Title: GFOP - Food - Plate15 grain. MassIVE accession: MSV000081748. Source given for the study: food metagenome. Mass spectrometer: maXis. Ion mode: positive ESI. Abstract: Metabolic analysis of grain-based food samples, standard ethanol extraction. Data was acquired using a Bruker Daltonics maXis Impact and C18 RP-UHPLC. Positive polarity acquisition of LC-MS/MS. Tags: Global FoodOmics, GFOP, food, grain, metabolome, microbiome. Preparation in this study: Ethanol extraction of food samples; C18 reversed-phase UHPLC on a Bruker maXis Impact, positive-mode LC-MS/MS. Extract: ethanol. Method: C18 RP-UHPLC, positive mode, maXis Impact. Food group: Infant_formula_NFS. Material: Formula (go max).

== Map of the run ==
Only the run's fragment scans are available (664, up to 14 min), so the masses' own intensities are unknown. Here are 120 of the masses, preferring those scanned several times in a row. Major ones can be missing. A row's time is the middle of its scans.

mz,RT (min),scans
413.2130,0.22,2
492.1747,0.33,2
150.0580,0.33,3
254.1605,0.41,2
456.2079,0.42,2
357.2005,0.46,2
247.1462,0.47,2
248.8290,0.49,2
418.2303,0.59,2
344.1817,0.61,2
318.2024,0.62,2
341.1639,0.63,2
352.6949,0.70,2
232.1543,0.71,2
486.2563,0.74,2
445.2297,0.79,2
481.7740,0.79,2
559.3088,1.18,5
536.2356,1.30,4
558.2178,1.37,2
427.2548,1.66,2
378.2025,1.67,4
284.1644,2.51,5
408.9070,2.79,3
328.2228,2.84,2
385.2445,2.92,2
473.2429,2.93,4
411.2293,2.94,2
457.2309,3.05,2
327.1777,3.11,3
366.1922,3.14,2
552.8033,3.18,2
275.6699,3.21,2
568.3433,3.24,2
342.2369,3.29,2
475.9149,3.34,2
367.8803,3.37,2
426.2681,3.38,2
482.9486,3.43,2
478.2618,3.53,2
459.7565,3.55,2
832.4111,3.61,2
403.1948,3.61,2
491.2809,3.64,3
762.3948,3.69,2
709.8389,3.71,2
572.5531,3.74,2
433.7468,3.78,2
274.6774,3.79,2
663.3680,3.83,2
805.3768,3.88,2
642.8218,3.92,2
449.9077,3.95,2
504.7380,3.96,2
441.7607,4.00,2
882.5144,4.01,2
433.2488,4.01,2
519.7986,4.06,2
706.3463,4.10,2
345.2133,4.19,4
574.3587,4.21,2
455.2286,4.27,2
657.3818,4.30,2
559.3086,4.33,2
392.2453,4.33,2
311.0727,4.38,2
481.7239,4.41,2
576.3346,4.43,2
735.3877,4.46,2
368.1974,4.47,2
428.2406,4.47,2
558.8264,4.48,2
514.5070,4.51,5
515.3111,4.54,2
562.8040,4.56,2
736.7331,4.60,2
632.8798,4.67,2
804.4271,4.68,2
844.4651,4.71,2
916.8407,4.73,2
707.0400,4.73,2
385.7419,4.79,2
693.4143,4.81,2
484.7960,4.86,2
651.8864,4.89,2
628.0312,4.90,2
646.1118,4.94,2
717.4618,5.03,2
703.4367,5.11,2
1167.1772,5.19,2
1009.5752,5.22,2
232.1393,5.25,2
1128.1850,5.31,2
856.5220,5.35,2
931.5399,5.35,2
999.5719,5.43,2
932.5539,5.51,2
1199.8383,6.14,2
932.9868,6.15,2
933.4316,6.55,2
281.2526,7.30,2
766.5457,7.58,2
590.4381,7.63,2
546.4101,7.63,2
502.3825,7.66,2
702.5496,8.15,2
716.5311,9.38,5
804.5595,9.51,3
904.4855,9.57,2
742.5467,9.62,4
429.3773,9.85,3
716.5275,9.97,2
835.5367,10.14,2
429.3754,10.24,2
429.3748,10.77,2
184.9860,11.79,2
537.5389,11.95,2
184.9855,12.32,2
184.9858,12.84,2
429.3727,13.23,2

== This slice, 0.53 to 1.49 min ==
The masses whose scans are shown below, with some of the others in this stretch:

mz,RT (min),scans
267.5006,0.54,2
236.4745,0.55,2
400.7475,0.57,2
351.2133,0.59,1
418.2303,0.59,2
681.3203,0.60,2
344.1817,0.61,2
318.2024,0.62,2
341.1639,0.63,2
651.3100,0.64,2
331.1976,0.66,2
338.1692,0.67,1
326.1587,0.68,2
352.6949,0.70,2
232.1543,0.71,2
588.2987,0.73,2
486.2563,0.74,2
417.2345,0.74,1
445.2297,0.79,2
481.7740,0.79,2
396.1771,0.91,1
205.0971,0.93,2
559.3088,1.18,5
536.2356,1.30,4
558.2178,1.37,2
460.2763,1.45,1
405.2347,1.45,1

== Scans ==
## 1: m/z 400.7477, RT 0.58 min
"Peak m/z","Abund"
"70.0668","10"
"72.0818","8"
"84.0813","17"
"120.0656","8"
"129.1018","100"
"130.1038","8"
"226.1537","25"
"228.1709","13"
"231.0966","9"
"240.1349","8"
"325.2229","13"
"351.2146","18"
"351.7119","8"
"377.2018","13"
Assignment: Low-mass fragments fit 84.0813 C5H10N+. No formula scored well. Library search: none.

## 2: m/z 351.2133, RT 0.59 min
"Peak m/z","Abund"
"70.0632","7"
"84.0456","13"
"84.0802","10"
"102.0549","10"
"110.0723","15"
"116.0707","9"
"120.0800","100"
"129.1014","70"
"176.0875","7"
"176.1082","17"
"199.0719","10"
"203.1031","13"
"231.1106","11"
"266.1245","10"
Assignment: Low-mass fragments fit 116.0707 C5H10NO2+, 102.0549 C4H8NO2+, 84.0802 C5H10N+. No formula scored well. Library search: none.

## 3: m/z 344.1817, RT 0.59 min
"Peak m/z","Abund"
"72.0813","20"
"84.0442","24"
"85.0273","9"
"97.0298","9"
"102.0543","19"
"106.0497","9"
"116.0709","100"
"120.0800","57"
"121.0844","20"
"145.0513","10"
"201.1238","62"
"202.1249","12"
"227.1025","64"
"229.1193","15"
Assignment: [M+H]+ of C15H25N3O6; a weak lead is Glu-Val-Pro, CC(C)C(NC(=O)C(N)CCC(=O)O)C(=O)N1CCCC1C(=O)O or something close to it.
Peak assignments: 72.0813: C4H10N+ | 84.0442: C4H6NO+ | 102.0543: C4H8NO2+ | 106.0497: C3H8NO3+ | 116.0709: C5H10NO2+ | 145.0513: C9H7NO+• | 201.1238: C9H17N2O3+ | 227.1025: C10H15N2O4+ | 229.1193: C10H17N2O4+

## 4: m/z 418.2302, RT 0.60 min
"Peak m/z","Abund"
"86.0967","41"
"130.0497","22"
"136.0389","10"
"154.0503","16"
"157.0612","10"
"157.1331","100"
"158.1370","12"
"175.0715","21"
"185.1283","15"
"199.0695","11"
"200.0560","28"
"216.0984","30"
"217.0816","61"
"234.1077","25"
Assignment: C17H32N5O7+; most likely C17H31N5O7 as [M+H]+. No structure assigned. Class: Polypeptides.
Structure candidates for C17H31N5O7 [M+H]+, most likely first: CC(C)CC(NC(=O)C(C)N)C(=O)NC(CC(N)=O)C(=O)NC(C(=O)O)C(C)O (in silico): 0.09 | CCC(C)C(NC(=O)C(C)N)C(=O)NC(CC(N)=O)C(=O)NC(C(=O)O)C(C)O (in silico): 0.04 | none of these: 0.87
Peak assignments: 86.0967: C5H12N+ | 130.0497: C5H8NO3+ | 136.0389: C7H6NO2+ | 154.0503: C7H8NO3+ | 157.0612: C6H9N2O3+ | 157.1331: C8H17N2O+ | 175.0715: C6H11N2O4+ | 185.1283: C9H17N2O2+ | 216.0984: C8H14N3O4+ | 217.0816: C8H13N2O5+ | 234.1077: C8H16N3O5+

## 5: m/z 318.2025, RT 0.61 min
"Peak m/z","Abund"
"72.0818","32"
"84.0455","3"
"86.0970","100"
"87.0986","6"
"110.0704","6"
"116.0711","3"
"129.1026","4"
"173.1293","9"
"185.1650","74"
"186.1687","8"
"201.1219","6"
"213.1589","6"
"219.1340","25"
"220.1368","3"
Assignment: C14H28N3O5+; most likely C14H27N3O5 as [M+H]+. No structure assigned. Class: Polypeptides.
Structure candidates for C14H27N3O5 [M+H]+, most likely first: Val-Ile-Ser, CCC(C)C(NC(=O)C(N)C(C)C)C(=O)NC(CO)C(=O)O: 0.13 | Val-Leu-Ser, CC(C)CC(NC(=O)C(N)C(C)C)C(=O)NC(CO)C(=O)O: 0.06 | Ile-Val-Ser, CCC(C)C(N)C(=O)NC(C(=O)NC(CO)C(=O)O)C(C)C: 0.06 | Leu-Val-Ser, CC(C)CC(N)C(=O)NC(C(=O)NC(CO)C(=O)O)C(C)C: 0.03 | none of these: 0.72
Peak assignments: 86.0970: C5H12N+ | 110.0704: C5H8N3+ | 129.1026: C6H13N2O+ | 173.1293: C8H17N2O2+ | 185.1650: C10H21N2O+ | 213.1589: C11H21N2O2+ | 219.1340: C9H19N2O4+ (C5H9NO lost)

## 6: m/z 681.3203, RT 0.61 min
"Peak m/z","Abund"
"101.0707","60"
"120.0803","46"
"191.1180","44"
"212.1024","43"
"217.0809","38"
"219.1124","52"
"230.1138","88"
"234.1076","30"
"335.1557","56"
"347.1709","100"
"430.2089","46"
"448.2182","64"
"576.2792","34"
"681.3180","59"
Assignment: C29H45N8O11+; most likely C29H44N8O11 as [M+H]+. No structure assigned. Class: Polypeptides.
Structure candidates for C29H44N8O11 [M+H]+, most likely first: CC(NC(=O)C(N)Cc1ccccc1)C(=O)NC(CCC(N)=O)C(=O)NC(C(=O)NC(CCC(N)=O)C(=O)NC(CO)C(=O)O)C(C)O (in silico): 0.19 | none of these: 0.81
Peak assignments: 101.0707: C4H9N2O+ | 191.1180: C11H15N2O+ | 212.1024: C9H14N3O3+ | 219.1124: C12H15N2O2+ | 234.1076: C8H16N3O5+ | 576.2792: C26H38N7O8+ | 681.3180: C29H45N8O11+ (precursor)

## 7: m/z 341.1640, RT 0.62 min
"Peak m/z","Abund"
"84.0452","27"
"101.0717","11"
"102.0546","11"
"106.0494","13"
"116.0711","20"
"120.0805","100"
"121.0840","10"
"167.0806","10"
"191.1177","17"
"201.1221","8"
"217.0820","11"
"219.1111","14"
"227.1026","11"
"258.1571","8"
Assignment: Low-mass fragments fit 116.0711 C5H10NO2+, 106.0494 C3H8NO3+, 102.0546 C4H8NO2+, 101.0717 C4H9N2O+, 84.0452 C4H6NO+. Tentative formulas, best first: C15H25N4O3S+ 0.15. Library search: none.

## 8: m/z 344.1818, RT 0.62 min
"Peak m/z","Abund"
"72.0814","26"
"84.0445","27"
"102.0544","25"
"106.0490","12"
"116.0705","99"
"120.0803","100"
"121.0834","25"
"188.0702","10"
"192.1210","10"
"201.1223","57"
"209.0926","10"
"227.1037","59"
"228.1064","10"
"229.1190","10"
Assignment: [M+H]+ of C15H25N3O6; a weak lead is Glu-Val-Pro, CC(C)C(NC(=O)C(N)CCC(=O)O)C(=O)N1CCCC1C(=O)O or something close to it.
Peak assignments: 72.0814: C4H10N+ | 84.0445: C4H6NO+ | 102.0544: C4H8NO2+ | 106.0490: C3H8NO3+ | 116.0705: C5H10NO2+ | 188.0702: C11H10NO2+ | 201.1223: C9H17N2O3+ | 209.0926: C10H13N2O3+ | 227.1037: C10H15N2O4+ | 229.1190: C10H17N2O4+

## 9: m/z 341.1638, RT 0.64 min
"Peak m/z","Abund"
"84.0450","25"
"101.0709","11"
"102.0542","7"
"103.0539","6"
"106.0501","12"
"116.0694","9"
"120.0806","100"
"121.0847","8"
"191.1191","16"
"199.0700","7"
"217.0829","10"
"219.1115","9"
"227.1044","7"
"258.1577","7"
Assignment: Low-mass fragments fit 106.0501 C3H8NO3+, 103.0539 C8H7+, 102.0542 C4H8NO2+, 101.0709 C4H9N2O+, 84.0450 C4H6NO+. No formula scored well. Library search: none.

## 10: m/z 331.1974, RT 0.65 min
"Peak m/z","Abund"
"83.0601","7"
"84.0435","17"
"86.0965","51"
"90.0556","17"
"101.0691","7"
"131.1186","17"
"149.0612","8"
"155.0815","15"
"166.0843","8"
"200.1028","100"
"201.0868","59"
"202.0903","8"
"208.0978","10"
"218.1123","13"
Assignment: C14H27N4O5+; most likely C14H26N4O5 as [M+H]+. No structure assigned.
Structure candidates for C14H26N4O5 [M+H]+, most likely first: Leu-Gln-Ala, CC(C)CC(N)C(=O)NC(CCC(N)=O)C(=O)NC(C)C(=O)O: 0.06 | Ile-Gln-Ala, CCC(C)C(N)C(=O)NC(CCC(N)=O)C(=O)NC(C)C(=O)O: 0.05 | none of these: 0.89
Peak assignments: 83.0601: C4H7N2+ | 84.0435: C4H6NO+ | 86.0965: C5H12N+ | 90.0556: C3H8NO2+ | 131.1186: C6H15N2O+ | 155.0815: C7H11N2O2+ | 200.1028: C8H14N3O3+ | 201.0868: C8H13N2O4+ | 208.0978: C11H14NO3+

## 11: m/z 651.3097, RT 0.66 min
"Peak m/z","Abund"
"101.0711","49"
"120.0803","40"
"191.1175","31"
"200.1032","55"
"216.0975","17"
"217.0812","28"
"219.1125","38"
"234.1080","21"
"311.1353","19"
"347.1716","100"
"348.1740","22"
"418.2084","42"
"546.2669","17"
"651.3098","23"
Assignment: C28H43N8O10+; most likely C28H42N8O10 as [M+H]+. No structure assigned. Class: Polypeptides.
Structure candidates for C28H42N8O10 [M+H]+, most likely first: CC(NC(=O)C(N)Cc1ccccc1)C(=O)NC(CCC(N)=O)C(=O)NC(C)C(=O)NC(CCC(N)=O)C(=O)NC(CO)C(=O)O (in silico): 0.15 | none of these: 0.85
Peak assignments: 101.0711: C4H9N2O+ | 191.1175: C11H15N2O+ | 200.1032: C8H14N3O3+ | 216.0975: C8H14N3O4+ | 217.0812: C8H13N2O5+ | 219.1125: C12H15N2O2+ | 234.1080: C8H16N3O5+ | 546.2669: C25H36N7O7+ | 651.3098: C28H43N8O10+ (precursor)

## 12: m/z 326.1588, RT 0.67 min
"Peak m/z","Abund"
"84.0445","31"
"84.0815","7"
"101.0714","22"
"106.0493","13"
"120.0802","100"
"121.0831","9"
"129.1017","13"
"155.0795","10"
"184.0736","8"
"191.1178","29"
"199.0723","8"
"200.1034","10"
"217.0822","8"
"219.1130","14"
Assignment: Best ion formula, uncertain: C16H24NO6+. The call may need more than this one scan.
Peak assignments: 84.0445: C4H6NO+ | 84.0815: C5H10N+ | 106.0493: C3H8NO3+

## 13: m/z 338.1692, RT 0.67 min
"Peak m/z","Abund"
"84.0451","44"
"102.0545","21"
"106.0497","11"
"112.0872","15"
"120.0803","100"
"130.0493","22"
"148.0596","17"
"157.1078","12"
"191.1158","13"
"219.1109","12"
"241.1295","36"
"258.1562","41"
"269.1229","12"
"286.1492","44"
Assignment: Low-mass fragments fit 157.1078 C6H13N4O+, 130.0493 C5H8NO3+, 106.0497 C3H8NO3+, 102.0545 C4H8NO2+, 84.0451 C4H6NO+. No formula scored well. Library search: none.

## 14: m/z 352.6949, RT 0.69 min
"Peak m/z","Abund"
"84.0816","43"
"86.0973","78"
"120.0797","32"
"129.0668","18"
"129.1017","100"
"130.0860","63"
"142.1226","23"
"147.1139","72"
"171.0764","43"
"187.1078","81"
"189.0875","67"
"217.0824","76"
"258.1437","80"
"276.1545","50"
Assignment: Low-mass fragments fit 142.1226 C8H16NO+, 84.0816 C5H10N+. No formula scored well. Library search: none.

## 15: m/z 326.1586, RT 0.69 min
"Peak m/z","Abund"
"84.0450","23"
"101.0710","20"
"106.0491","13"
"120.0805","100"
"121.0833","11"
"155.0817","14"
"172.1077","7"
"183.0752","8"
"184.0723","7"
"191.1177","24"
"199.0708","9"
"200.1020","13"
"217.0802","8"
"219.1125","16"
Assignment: Best ion formula, uncertain: C16H24NO6+. The call may need more than this one scan.
Peak assignments: 84.0450: C4H6NO+ | 106.0491: C3H8NO3+

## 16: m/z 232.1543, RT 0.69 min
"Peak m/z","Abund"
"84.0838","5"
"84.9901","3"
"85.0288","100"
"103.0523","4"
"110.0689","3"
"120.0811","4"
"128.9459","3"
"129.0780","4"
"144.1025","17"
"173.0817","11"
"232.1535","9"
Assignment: Lipid: CAR 4:0 (C11H21NO4, [M+H]+).
Peak assignments: 85.0288: C4H5O2+ | 144.1025: C7H14NO2+ (C4H8O2 lost) | 173.0817: C8H13O4+ (C3H9N lost) | 232.1535: C11H22NO4+ (precursor)

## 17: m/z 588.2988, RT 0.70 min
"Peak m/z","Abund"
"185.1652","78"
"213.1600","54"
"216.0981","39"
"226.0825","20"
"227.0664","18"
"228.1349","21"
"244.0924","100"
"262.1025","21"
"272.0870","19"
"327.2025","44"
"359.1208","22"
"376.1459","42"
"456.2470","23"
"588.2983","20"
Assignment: C24H42N7O10+; most likely C24H41N7O10 as [M+H]+. No structure assigned. Class: Carboxylic acids and derivatives.
Peak assignments: 185.1652: C10H21N2O+ | 213.1600: C11H21N2O2+ | 228.1349: C10H18N3O3+ | 244.0924: C9H14N3O5+ | 262.1025: C9H16N3O6+ | 272.0870: C10H14N3O6+ | 376.1459: C13H22N5O8+ | 588.2983: C24H42N7O10+ (precursor)

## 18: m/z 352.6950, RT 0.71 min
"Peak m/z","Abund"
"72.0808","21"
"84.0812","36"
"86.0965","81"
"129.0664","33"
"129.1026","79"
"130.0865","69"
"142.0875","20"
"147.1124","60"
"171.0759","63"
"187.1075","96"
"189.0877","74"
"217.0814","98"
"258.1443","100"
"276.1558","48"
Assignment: Low-mass fragments fit 147.1124 C6H15N2O2+, 130.0865 C6H12NO2+, 129.1026 C6H13N2O+, 86.0965 C5H12N+, 84.0812 C5H10N+, 72.0808 C4H10N+. No formula scored well. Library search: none.

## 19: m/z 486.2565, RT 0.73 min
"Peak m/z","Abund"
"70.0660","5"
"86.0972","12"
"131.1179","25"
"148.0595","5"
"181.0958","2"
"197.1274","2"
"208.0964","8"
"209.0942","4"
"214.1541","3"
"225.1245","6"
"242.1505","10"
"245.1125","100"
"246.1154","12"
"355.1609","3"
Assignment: C21H36N5O8+; most likely C21H35N5O8 as [M+H]+. No structure assigned.
Peak assignments: 70.0660: C4H8N+ | 86.0972: C5H12N+ | 131.1179: C6H15N2O+ | 148.0595: C5H10NO4+ | 208.0964: C11H14NO3+ | 225.1245: C11H17N2O3+ | 242.1505: C11H20N3O3+ | 245.1125: C10H17N2O5+

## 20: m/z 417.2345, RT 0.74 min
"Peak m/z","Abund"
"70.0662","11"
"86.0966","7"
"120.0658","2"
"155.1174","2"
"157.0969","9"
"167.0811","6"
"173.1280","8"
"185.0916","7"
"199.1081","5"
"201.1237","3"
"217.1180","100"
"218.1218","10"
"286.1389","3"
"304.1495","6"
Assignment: C18H33N4O7+; most likely C18H32N4O7 as [M+H]+. No structure assigned.
Structure candidates for C18H32N4O7 [M+H]+, most likely first: CCC(C)C(N)C(=O)NC(CO)C(=O)N1CCCC1C(=O)NC(C(=O)O)C(C)O (in silico): 0.07 | CC(C)CC(N)C(=O)NC(CO)C(=O)N1CCCC1C(=O)NC(C(=O)O)C(C)O (in silico): 0.03 | none of these: 0.90
Peak assignments: 86.0966: C5H12N+ | 157.0969: C7H13N2O2+ | 167.0811: C8H11N2O2+ | 173.1280: C8H17N2O2+ | 185.0916: C8H13N2O3+ | 199.1081: C9H15N2O3+ | 217.1180: C9H17N2O4+ | 304.1495: C12H22N3O6+

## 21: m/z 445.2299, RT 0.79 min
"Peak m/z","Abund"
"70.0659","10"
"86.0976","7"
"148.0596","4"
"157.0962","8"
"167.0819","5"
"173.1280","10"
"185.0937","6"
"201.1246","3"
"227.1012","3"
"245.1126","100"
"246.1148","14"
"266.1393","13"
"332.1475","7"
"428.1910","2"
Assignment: C19H33N4O8+; most likely C19H32N4O8 as [M+H]+. No structure assigned.
Peak assignments: 70.0659: C4H8N+ | 157.0962: C7H13N2O2+ | 167.0819: C8H11N2O2+ | 173.1280: C8H17N2O2+ | 245.1126: C10H17N2O5+ | 266.1393: C14H20NO4+

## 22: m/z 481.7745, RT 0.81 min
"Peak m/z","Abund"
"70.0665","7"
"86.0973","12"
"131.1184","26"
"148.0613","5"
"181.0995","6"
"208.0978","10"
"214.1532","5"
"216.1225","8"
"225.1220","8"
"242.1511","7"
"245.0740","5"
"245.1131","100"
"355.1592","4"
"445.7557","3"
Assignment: Low-mass fragments fit 131.1184 C6H15N2O+, 86.0973 C5H12N+. No formula scored well. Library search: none.

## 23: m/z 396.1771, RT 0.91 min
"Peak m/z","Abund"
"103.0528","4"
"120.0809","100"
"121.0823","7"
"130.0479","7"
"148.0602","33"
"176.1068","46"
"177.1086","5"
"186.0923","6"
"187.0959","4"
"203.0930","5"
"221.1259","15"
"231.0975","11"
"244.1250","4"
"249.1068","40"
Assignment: C18H26N3O7+; most likely C18H25N3O7 as [M+H]+. No structure assigned.
Structure candidates for C18H25N3O7 [M+H]+, most likely first: Phe-Thr-Glu, CC(O)C(NC(=O)C(N)Cc1ccccc1)C(=O)NC(CCC(=O)O)C(=O)O: 0.13 | Phe-Glu-Thr, CC(O)C(NC(=O)C(CCC(=O)O)NC(=O)C(N)Cc1ccccc1)C(=O)O: 0.07 | none of these: 0.80
Peak assignments: 148.0602: C5H10NO4+ | 176.1068: C11H14NO+ | 186.0923: C12H12NO+ | 187.0959: C9H15O4+ | 231.0975: C9H15N2O5+ | 249.1068: C9H17N2O6+

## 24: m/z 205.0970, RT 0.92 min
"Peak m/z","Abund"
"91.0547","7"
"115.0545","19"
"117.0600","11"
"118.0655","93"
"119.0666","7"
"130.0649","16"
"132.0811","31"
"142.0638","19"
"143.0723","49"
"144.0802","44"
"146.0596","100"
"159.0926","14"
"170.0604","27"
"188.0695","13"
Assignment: [M+H]+ of Tryptophan (C11H12N2O2); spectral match. NC(Cc1c[nH]c2ccccc12)C(=O)O. Compound class: Organoheterocyclic compounds > Indoles and derivatives.
Peak assignments: 91.0547: C7H7+ | 115.0545: C9H7+ (C2H6N2O2 lost) | 118.0655: C8H8N+ (piece *c1c[nH]c2ccccc12) | 130.0649: C9H8N+ indolylmethyl (quinolinium) | 132.0811: C9H10N+ (piece *Cc1c[nH]c2ccccc12) | 143.0723: C10H9N+• | 144.0802: C10H10N+ (CH3NO2 lost) | 146.0596: C9H8NO+ (C2H5NO lost) | 159.0926: C10H11N2+ tryptophan immonium | 170.0604: C11H8NO+ (H2O + NH3 lost)

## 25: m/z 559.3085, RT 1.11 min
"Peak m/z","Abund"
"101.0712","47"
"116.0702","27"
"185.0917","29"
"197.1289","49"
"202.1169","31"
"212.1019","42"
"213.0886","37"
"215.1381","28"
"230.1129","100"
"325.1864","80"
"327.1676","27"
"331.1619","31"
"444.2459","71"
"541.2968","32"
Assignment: C24H43N6O9+; most likely C24H42N6O9 as [M+H]+. No structure assigned.
Structure candidates for C24H42N6O9 [M+H]+, most likely first: CCC(C)C(N)C(=O)NC(C(=O)NC(CCC(N)=O)C(=O)NC(C(=O)N1CCCC1C(=O)O)C(C)O)C(C)O (in silico): 0.11 | CC(C)CC(N)C(=O)NC(C(=O)NC(CCC(N)=O)C(=O)NC(C(=O)N1CCCC1C(=O)O)C(C)O)C(C)O (in silico): 0.03 | none of these: 0.86
Peak assignments: 101.0712: C4H9N2O+ | 116.0702: C5H10NO2+ | 185.0917: C8H13N2O3+ | 197.1289: C10H17N2O2+ | 213.0886: C10H9N6+ | 215.1381: C10H19N2O3+ | 230.1129: C9H16N3O4+ | 331.1619: C13H23N4O6+ | 444.2459: C19H34N5O7+ | 541.2968: C24H41N6O8+ (H2O lost)

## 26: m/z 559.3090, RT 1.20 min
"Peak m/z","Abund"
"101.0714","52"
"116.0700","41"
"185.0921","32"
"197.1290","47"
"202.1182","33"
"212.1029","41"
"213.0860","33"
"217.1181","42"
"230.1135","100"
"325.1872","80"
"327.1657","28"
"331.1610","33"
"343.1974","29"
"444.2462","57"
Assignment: C24H43N6O9+; most likely C24H42N6O9 as [M+H]+. No structure assigned.
Structure candidates for C24H42N6O9 [M+H]+, most likely first: CCC(C)C(N)C(=O)NC(C(=O)NC(CCC(N)=O)C(=O)NC(C(=O)N1CCCC1C(=O)O)C(C)O)C(C)O (in silico): 0.11 | CC(C)CC(N)C(=O)NC(C(=O)NC(CCC(N)=O)C(=O)NC(C(=O)N1CCCC1C(=O)O)C(C)O)C(C)O (in silico): 0.03 | none of these: 0.86
Peak assignments: 101.0714: C4H9N2O+ | 116.0700: C5H10NO2+ | 185.0921: C8H13N2O3+ | 197.1290: C10H17N2O2+ | 202.1182: C8H16N3O3+ | 212.1029: C9H14N3O3+ | 213.0860: C9H13N2O4+ | 217.1181: C9H17N2O4+ | 230.1135: C9H16N3O4+ | 331.1610: C13H23N4O6+ | 444.2462: C19H34N5O7+

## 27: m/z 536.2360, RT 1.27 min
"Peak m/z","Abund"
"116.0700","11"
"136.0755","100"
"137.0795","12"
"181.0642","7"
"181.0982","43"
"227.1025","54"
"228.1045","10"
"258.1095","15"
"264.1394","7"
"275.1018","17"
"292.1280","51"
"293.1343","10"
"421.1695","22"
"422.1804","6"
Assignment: C24H34N5O9+; most likely C24H33N5O9 as [M+H]+. No structure assigned.
Structure candidates for C24H33N5O9 [M+H]+, most likely first: NC(=O)CCC(NC(=O)C(N)Cc1ccc(O)cc1)C(=O)NC(CCC(=O)O)C(=O)N1CCCC1C(=O)O (in silico): 0.23 | none of these: 0.77
Peak assignments: 116.0700: C5H10NO2+ | 136.0755: C8H10NO+ | 181.0642: C13H9O+ | 227.1025: C10H15N2O4+ | 264.1394: C18H18NO+ | 275.1018: C14H15N2O4+ | 292.1280: C14H18N3O4+ | 293.1343: C11H21N2O7+ | 421.1695: C19H25N4O7+

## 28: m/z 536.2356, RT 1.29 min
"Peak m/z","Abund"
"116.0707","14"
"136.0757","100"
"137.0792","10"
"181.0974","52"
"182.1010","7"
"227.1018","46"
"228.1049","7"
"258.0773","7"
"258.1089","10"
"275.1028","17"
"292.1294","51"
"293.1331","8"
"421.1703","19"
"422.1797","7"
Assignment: C24H34N5O9+; most likely C24H33N5O9 as [M+H]+. No structure assigned.
Structure candidates for C24H33N5O9 [M+H]+, most likely first: NC(=O)CCC(NC(=O)C(N)Cc1ccc(O)cc1)C(=O)NC(CCC(=O)O)C(=O)N1CCCC1C(=O)O (in silico): 0.23 | none of these: 0.77
Peak assignments: 116.0707: C5H10NO2+ | 136.0757: C8H10NO+ | 181.0974: C9H13N2O2+ | 227.1018: C10H15N2O4+ | 258.1089: C10H16N3O5+ | 275.1028: C14H15N2O4+ | 292.1294: C14H18N3O4+ | 421.1703: C19H25N4O7+ | 422.1797: C21H28NO8+

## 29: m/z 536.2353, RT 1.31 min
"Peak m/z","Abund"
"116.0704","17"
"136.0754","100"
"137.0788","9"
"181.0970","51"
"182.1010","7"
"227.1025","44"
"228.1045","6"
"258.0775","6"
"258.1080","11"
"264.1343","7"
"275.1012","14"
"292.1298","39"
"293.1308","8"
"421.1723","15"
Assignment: C24H34N5O9+; most likely C24H33N5O9 as [M+H]+. No structure assigned.
Structure candidates for C24H33N5O9 [M+H]+, most likely first: NC(=O)CCC(NC(=O)C(N)Cc1ccc(O)cc1)C(=O)NC(CCC(=O)O)C(=O)N1CCCC1C(=O)O (in silico): 0.23 | none of these: 0.77
Peak assignments: 116.0704: C5H10NO2+ | 136.0754: C8H10NO+ | 181.0970: C9H13N2O2+ | 227.1025: C10H15N2O4+ | 258.0775: C15H8N5+ | 258.1080: C10H16N3O5+ | 264.1343: C13H18N3O3+ | 292.1298: C14H18N3O4+ | 421.1723: C19H25N4O7+

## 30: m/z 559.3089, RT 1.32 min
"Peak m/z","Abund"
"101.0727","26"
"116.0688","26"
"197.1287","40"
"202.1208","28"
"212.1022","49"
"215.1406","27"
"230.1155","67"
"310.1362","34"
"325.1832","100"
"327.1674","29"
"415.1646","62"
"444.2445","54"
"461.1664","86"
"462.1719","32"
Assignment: C24H43N6O9+; most likely C24H42N6O9 as [M+H]+. No structure assigned. A better scan would help confirm this.
Peak assignments: 197.1287: C10H17N2O2+ | 212.1022: C9H14N3O3+ | 215.1406: C13H17N3+• | 310.1362: C9H20N5O7+ | 325.1832: C10H25N6O6+ | 444.2445: C19H34N5O7+

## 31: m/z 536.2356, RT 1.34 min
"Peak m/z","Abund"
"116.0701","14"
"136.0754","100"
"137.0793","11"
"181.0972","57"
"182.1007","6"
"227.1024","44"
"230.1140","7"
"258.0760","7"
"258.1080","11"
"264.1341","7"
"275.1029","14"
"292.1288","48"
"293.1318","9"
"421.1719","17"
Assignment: C24H34N5O9+; most likely C24H33N5O9 as [M+H]+. No structure assigned.
Structure candidates for C24H33N5O9 [M+H]+, most likely first: NC(=O)CCC(NC(=O)C(N)Cc1ccc(O)cc1)C(=O)NC(CCC(=O)O)C(=O)N1CCCC1C(=O)O (in silico): 0.23 | none of these: 0.77
Peak assignments: 116.0701: C5H10NO2+ | 136.0754: C8H10NO+ | 181.0972: C9H13N2O2+ | 227.1024: C10H15N2O4+ | 230.1140: C9H16N3O4+ | 258.1080: C10H16N3O5+ | 264.1341: C13H18N3O3+ | 275.1029: C14H15N2O4+ | 292.1288: C14H18N3O4+ | 421.1719: C19H25N4O7+

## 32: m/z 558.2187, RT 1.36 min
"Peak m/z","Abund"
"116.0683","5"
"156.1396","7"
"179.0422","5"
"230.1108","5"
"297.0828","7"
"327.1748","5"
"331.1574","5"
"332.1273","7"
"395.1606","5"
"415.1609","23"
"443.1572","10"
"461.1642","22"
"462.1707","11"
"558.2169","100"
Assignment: Comes out with scan 27, and together they fit one molecule, C24H33N5O9, as [M+H]+ there and [M+Na]+ here. So this ion is probably C24H33N5NaO9+.
Peak assignments: 179.0422: C6H8N2NaO3+ | 230.1108: C7H17N3NaO4+ | 297.0828: C11H13N4O6+ | 331.1574: C11H24N4NaO6+ | 395.1606: C22H23N2O5+ | 443.1572: C21H23N4O7+ | 462.1707: C19H27N4NaO8+• | 558.2169: C24H33N5NaO9+ (precursor)

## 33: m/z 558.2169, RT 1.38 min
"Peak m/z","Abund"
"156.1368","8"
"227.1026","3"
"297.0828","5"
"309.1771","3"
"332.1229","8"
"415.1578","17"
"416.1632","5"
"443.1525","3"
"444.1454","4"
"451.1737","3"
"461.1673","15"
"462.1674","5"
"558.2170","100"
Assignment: Elutes with scan 27, and the two masses fit one molecule, C24H33N5O9, as [M+H]+ there and [M+Na]+ here. That would make the ion C24H33N5NaO9+.
Peak assignments: 227.1026: C10H15N2O4+ | 297.0828: C11H13N4O6+ | 415.1578: C18H24N4NaO6+ | 443.1525: C19H24N4NaO7+ | 451.1737: C22H26N3NaO6+• | 461.1673: C21H25N4O8+ (C3H8NNaO lost) | 558.2170: C24H33N5NaO9+ (precursor)

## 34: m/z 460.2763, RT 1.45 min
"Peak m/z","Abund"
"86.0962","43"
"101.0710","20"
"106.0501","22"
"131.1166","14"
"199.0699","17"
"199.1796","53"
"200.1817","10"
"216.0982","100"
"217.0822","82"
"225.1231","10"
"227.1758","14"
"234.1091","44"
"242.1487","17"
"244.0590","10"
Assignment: Low-mass fragments fit 106.0501 C3H8NO3+, 101.0710 C4H9N2O+, 86.0962 C5H12N+. No formula scored well. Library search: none.

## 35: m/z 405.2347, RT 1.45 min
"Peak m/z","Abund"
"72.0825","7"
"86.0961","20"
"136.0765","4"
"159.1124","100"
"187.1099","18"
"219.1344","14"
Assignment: C17H33N4O7+; most likely C17H32N4O7 as [M+H]+. No structure assigned. Class: Polypeptides.
Structure candidates for C17H32N4O7 [M+H]+, most likely first: CC(C)CC(NC(=O)C(NC(=O)C(N)CO)C(C)C)C(=O)NC(CO)C(=O)O: 0.44 | CCC(C)C(NC(=O)C(NC(=O)C(N)CO)C(C)C)C(=O)NC(CO)C(=O)O (in silico): 0.04 | none of these: 0.52
Peak assignments: 86.0961: C5H12N+ | 136.0765: C8H10NO+ | 159.1124: C7H15N2O2+ | 187.1099: C11H13N3+• | 219.1344: C9H19N2O4+

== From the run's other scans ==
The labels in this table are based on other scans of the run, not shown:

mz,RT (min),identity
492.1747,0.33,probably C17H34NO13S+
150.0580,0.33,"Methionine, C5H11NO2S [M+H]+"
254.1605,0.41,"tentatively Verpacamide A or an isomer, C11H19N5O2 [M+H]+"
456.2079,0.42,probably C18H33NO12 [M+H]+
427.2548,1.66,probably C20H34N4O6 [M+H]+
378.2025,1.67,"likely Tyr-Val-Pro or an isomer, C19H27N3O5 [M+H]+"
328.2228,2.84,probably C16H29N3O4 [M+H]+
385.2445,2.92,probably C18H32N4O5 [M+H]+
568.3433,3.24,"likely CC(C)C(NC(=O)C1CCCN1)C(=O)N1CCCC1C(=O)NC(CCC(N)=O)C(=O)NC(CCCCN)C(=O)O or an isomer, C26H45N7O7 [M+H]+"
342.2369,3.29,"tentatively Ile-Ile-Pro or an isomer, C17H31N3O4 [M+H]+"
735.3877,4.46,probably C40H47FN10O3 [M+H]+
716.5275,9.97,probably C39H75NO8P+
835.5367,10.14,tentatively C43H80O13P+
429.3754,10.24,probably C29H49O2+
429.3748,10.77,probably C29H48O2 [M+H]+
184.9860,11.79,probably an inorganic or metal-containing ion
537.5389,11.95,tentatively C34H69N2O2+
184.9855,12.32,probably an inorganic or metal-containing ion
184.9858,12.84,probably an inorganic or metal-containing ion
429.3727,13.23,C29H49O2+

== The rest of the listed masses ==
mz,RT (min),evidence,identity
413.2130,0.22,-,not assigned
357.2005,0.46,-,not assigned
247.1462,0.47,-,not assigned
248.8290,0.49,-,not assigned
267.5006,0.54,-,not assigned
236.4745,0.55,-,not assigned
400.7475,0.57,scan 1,not assigned
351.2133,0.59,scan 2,not assigned
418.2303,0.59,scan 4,probably C17H31N5O7 [M+H]+
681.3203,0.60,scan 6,probably C29H44N8O11 [M+H]+
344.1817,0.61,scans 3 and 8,"tentatively Glu-Val-Pro or an isomer, C15H25N3O6 [M+H]+"
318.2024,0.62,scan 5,probably C14H27N3O5 [M+H]+
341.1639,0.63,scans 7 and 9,not assigned
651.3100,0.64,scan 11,probably C28H42N8O10 [M+H]+
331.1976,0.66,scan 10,probably C14H26N4O5 [M+H]+
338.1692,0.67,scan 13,not assigned
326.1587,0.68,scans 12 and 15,tentatively C16H24NO6+
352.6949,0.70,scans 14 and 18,not assigned
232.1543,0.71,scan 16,"CAR 4:0, C11H21NO4 [M+H]+"
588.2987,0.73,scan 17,probably C24H41N7O10 [M+H]+
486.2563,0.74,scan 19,probably C21H35N5O8 [M+H]+
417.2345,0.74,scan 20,probably C18H32N4O7 [M+H]+
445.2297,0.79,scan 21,probably C19H32N4O8 [M+H]+
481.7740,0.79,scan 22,not assigned
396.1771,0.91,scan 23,probably C18H25N3O7 [M+H]+
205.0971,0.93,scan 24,"putatively Tryptophan, C11H12N2O2 [M+H]+"
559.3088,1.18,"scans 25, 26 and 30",probably C24H42N6O9 [M+H]+
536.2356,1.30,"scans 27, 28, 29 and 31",probably C24H33N5O9 [M+H]+
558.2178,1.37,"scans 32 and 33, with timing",probably [M+Na]+ of the molecule that gives 536.2356 (C24H33N5O9)
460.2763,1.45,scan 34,not assigned
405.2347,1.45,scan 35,probably C17H32N4O7 [M+H]+
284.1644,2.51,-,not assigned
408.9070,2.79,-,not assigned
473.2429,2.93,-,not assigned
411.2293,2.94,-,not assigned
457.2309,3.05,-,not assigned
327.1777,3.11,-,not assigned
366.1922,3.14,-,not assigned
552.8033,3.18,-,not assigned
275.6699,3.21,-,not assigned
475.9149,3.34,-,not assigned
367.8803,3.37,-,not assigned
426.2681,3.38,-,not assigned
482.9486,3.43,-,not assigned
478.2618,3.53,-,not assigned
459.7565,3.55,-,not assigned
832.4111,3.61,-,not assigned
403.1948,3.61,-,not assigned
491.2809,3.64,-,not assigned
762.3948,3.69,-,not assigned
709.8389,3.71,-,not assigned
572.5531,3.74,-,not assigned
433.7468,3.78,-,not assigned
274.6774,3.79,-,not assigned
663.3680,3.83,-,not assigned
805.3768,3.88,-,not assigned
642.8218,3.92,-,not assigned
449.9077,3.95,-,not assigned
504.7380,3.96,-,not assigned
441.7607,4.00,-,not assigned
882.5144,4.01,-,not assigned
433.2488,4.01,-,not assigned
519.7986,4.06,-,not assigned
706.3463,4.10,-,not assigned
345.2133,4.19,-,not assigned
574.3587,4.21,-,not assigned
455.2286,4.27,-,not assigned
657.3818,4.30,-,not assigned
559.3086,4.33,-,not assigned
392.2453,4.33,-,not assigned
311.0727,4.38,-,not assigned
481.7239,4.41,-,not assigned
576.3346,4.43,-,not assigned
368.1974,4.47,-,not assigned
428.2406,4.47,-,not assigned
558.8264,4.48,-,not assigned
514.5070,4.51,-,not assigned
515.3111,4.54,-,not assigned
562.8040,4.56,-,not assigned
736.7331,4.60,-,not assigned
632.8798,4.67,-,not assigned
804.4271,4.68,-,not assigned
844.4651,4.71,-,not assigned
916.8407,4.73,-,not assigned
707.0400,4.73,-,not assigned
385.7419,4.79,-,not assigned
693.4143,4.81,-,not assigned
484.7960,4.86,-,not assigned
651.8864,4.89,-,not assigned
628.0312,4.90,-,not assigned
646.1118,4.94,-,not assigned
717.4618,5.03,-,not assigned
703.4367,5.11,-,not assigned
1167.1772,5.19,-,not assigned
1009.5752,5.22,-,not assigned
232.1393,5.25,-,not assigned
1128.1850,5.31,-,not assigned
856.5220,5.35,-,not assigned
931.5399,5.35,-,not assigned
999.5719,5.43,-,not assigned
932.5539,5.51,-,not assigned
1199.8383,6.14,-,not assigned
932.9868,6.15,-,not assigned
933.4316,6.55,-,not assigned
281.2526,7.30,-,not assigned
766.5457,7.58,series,"likely an ethoxylated polymer, in a series 44.026 Da apart in neutral mass"
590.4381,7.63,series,"likely an ethoxylated polymer, in a series 44.026 Da apart in neutral mass"
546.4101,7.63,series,"likely an ethoxylated polymer, in a series 44.026 Da apart in neutral mass"
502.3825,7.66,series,"likely an ethoxylated polymer, in a series 44.026 Da apart in neutral mass"
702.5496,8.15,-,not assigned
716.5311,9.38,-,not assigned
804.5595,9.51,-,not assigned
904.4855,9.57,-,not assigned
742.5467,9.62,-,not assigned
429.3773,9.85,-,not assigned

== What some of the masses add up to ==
- At 1.30 min, 2 masses probably come from one molecule, C24H33N5O9: 536.2356 [M+H]+ and 558.2178 [M+Na]+.